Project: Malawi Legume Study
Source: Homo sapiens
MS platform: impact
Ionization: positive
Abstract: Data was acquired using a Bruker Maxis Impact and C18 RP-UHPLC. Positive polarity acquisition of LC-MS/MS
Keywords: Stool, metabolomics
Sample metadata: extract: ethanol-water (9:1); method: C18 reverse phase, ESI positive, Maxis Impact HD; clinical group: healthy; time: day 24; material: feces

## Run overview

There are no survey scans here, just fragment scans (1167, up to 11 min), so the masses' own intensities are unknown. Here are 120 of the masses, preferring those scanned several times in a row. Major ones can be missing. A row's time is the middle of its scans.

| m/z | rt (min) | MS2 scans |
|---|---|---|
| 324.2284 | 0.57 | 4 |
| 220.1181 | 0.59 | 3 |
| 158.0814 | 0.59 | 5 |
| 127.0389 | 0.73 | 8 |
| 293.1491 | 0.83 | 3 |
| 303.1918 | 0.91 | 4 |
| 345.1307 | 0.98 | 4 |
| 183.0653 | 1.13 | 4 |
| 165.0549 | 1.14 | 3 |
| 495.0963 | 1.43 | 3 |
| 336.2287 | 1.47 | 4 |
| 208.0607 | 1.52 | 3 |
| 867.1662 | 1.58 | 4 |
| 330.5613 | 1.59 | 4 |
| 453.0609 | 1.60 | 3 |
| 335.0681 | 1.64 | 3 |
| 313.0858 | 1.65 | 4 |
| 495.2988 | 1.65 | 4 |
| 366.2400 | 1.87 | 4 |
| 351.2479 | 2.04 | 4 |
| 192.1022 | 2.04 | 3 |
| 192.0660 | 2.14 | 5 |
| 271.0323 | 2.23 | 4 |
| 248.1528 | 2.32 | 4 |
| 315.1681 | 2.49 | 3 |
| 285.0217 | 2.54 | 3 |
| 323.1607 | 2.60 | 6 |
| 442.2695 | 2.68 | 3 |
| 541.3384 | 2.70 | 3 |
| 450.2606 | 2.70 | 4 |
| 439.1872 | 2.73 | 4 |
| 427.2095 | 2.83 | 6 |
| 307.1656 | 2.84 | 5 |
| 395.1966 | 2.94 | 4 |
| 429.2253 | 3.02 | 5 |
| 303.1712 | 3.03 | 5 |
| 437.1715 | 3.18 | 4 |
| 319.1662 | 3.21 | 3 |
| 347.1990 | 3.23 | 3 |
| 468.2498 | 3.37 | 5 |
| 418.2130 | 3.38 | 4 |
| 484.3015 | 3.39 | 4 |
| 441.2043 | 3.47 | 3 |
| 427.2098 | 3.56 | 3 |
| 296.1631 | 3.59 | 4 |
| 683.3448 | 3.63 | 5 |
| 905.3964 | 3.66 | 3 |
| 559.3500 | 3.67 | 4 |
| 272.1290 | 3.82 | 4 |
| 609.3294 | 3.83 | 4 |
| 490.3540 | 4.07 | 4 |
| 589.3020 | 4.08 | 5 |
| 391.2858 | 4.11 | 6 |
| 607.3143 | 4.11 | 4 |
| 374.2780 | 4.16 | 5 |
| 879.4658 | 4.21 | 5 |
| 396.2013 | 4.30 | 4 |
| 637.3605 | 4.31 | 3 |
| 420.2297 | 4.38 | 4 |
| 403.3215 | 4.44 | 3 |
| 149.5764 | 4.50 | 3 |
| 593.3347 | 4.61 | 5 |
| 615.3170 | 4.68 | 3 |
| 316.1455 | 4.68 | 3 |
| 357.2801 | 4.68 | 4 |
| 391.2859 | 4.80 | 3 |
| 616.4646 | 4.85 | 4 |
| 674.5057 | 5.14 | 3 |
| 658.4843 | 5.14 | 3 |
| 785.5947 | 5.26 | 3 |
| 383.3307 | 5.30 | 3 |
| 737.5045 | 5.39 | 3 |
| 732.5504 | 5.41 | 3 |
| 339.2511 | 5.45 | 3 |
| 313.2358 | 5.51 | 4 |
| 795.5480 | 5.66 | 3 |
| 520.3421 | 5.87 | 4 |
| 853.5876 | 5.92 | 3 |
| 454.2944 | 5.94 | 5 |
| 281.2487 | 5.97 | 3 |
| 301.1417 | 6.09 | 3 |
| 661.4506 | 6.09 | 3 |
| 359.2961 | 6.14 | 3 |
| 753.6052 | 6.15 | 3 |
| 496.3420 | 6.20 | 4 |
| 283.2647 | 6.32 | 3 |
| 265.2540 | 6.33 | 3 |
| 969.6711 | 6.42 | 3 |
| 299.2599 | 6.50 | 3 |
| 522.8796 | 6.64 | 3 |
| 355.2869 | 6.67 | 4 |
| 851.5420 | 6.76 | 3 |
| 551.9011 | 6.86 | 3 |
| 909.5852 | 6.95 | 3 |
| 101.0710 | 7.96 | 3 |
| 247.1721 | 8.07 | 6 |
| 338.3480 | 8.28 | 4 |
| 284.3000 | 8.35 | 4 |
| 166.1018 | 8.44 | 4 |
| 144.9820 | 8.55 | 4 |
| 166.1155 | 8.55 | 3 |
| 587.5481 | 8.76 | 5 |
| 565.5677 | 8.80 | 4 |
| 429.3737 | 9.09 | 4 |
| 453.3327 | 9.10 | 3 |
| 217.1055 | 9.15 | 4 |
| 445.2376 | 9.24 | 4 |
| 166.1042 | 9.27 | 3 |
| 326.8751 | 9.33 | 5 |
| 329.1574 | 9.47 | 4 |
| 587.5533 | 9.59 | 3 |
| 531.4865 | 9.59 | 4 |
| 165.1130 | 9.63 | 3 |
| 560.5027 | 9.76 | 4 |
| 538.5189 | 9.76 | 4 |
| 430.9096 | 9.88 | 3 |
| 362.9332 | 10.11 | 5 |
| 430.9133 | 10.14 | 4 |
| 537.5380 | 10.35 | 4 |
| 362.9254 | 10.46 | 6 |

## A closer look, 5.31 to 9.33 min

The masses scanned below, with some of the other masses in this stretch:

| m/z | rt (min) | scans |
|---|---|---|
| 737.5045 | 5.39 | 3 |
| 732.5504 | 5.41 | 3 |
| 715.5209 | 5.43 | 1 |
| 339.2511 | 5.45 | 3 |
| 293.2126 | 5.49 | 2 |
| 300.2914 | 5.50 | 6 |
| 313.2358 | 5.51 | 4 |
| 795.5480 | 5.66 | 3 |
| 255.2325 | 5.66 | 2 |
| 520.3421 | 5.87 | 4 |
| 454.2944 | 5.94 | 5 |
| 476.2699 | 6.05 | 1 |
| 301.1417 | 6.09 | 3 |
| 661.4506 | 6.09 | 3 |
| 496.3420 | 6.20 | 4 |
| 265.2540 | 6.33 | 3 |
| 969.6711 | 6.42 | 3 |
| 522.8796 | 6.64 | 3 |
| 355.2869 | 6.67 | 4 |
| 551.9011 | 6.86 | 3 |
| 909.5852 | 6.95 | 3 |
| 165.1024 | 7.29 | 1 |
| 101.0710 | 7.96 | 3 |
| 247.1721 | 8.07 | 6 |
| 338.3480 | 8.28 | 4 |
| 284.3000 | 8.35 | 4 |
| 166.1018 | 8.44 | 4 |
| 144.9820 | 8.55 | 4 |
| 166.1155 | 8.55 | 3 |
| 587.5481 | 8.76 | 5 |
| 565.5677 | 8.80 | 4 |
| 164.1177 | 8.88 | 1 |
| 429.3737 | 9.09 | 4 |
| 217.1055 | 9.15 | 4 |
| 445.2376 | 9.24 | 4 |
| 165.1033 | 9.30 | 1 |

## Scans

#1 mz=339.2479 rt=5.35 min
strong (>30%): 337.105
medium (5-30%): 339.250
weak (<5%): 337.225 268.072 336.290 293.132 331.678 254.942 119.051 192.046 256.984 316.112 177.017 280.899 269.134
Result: Tentative composition C18H36NaO4+. This scan alone may not settle the call. Some main peaks are unassigned, so the spectrum may be mixed.

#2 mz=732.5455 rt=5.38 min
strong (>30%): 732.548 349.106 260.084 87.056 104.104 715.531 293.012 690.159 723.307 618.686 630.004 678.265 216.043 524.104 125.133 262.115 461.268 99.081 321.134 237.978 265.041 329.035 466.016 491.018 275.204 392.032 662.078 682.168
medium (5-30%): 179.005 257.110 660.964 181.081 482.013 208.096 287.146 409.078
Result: Tentative composition C36H78NO13+. This scan alone may not settle the call.

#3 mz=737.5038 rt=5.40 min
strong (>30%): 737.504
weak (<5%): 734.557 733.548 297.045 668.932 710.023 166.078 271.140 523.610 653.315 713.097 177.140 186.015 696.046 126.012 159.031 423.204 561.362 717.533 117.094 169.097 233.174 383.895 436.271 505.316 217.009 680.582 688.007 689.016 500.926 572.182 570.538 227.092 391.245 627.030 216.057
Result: Tentative composition C36H74NaO13+. Another ion of the same compound would help confirm this.

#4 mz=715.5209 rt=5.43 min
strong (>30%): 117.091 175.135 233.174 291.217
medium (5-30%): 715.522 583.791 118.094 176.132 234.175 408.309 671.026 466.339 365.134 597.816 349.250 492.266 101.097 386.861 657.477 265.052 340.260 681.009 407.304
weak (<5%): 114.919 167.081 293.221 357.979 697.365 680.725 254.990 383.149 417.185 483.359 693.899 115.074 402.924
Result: Likely PPG (12), CC(O)COC(C)COC(C)COC(C)COC(C)COC(C)COC(C)COC(C)COC(C)COC(C)COC(C)COC(C)CO (C36H74O13, [M+H]+). This scan alone may not settle the call.
Candidates for C36H74O13 [M+H]+, with the chance of each: PPG (12), CC(O)COC(C)COC(C)COC(C)COC(C)COC(C)COC(C)COC(C)COC(C)COC(C)COC(C)COC(C)CO, p=73%; not listed, p=27%
Fragment ions: 715.522: precursor; 657.477: C33H69O12+; 291.217: C15H31O5+; 233.174: C12H25O4+; 117.091: C6H13O2+; 115.074: C6H11O2+; 101.097: C6H13O+

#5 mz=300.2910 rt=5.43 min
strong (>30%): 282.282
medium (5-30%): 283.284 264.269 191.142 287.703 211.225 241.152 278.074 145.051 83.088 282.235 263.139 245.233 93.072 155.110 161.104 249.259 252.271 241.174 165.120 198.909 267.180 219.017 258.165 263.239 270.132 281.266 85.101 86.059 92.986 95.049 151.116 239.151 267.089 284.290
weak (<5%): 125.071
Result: Ion formula C18H38NO2+; adduct and structure open.

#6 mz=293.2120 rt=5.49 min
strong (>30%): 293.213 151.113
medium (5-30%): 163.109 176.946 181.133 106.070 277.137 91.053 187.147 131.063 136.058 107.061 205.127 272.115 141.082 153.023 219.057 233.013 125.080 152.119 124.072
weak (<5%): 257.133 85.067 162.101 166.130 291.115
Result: Tentative composition C18H29O3+.

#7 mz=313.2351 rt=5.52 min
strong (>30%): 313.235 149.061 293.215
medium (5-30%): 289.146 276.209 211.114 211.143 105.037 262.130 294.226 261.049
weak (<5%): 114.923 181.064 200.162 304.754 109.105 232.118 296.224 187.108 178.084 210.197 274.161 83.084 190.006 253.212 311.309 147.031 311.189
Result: Tentative composition C18H33O4+. This scan alone may not settle the call.
Fragment ions: 313.235: precursor; 149.061: C9H9O2+

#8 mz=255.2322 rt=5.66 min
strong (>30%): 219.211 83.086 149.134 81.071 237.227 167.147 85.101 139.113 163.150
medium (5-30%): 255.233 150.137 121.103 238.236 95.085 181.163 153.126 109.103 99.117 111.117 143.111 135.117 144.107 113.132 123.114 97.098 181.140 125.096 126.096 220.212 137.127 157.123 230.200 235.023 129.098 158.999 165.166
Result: Likely formula C16H30O2 ([M+H]+, ion C16H31O2+).

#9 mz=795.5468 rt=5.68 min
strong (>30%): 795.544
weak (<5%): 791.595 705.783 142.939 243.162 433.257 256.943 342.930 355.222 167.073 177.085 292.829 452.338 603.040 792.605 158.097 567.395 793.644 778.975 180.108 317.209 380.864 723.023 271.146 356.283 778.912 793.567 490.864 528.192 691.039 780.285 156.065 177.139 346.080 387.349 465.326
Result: Tentative composition C39H80NaO14+. Another ion of the same compound would help confirm this.

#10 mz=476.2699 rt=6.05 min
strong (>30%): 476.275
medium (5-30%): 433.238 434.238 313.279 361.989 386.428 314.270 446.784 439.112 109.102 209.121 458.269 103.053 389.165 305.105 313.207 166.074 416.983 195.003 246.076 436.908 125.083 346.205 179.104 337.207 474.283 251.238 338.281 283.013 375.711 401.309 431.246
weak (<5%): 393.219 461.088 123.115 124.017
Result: Neutral losses: CH3NO to 431.246. Low-mass fragments fit 109.102 C8H13+. Formula: undetermined. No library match.

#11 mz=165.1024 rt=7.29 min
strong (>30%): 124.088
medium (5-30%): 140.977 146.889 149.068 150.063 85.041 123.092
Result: Low-mass fragments fit 123.092 C7H11N2+. Tentative formulas, best first: C9H13N2O+ 0.18. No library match.

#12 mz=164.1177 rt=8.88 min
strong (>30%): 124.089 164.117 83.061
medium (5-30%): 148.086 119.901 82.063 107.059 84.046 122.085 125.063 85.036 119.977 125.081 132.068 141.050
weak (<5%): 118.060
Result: Tentative composition C9H14N3+. This scan alone may not settle the call.

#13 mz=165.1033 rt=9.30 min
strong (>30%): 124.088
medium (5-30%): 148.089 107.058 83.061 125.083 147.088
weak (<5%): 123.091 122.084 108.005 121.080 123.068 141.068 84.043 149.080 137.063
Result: Low-mass fragments fit 83.061 C4H7N2+. Tentative formulas, best first: C9H13N2O+ 0.21. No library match.

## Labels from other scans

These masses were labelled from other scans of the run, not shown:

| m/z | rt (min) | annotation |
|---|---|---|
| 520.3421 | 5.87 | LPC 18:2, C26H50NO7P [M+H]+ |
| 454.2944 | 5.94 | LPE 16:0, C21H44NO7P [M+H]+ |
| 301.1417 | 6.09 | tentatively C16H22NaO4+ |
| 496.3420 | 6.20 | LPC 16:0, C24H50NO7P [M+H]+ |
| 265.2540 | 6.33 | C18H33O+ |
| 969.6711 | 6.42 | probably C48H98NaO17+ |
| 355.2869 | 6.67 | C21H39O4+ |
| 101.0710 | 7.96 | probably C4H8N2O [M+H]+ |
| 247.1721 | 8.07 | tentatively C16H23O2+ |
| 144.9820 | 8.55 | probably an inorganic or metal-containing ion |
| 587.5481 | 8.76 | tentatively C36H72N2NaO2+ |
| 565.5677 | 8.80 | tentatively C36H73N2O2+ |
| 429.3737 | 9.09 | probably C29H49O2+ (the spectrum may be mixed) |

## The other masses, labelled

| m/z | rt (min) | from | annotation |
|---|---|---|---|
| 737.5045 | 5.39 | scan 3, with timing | probably [M+Na]+ of the molecule that gives 715.5209 (likely PPG (12)), usually a lab contaminant |
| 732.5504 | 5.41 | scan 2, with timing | probably [M+NH4]+ of the molecule that gives 715.5209 (likely PPG (12)), usually a lab contaminant |
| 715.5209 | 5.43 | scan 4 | likely PPG (12), C36H74O13 [M+H]+, usually a lab contaminant |
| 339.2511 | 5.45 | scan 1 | tentatively C18H36NaO4+ (the spectrum may be mixed) |
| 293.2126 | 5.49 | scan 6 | tentatively C18H29O3+ |
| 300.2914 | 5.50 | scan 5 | probably C18H38NO2+ |
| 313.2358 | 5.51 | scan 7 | tentatively C18H33O4+ |
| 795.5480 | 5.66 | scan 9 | tentatively C39H80NaO14+ |
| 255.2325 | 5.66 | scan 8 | probably C16H30O2 [M+H]+ |
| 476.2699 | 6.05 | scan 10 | no label |
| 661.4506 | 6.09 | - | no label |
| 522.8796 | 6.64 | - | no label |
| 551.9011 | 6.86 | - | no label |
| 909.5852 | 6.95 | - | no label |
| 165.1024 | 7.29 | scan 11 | no label |
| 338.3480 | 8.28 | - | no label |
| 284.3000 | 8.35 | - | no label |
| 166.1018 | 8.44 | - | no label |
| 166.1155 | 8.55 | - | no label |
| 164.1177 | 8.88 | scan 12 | tentatively C9H14N3+ |
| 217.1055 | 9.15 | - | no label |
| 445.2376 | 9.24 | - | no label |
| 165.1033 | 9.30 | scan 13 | no label |

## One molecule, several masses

- At 5.43 min, 3 masses probably come from one molecule, likely PPG (12) (C36H74O13), usually a lab contaminant: 715.5209 [M+H]+, 737.5045 [M+Na]+ and 732.5504 [M+NH4]+.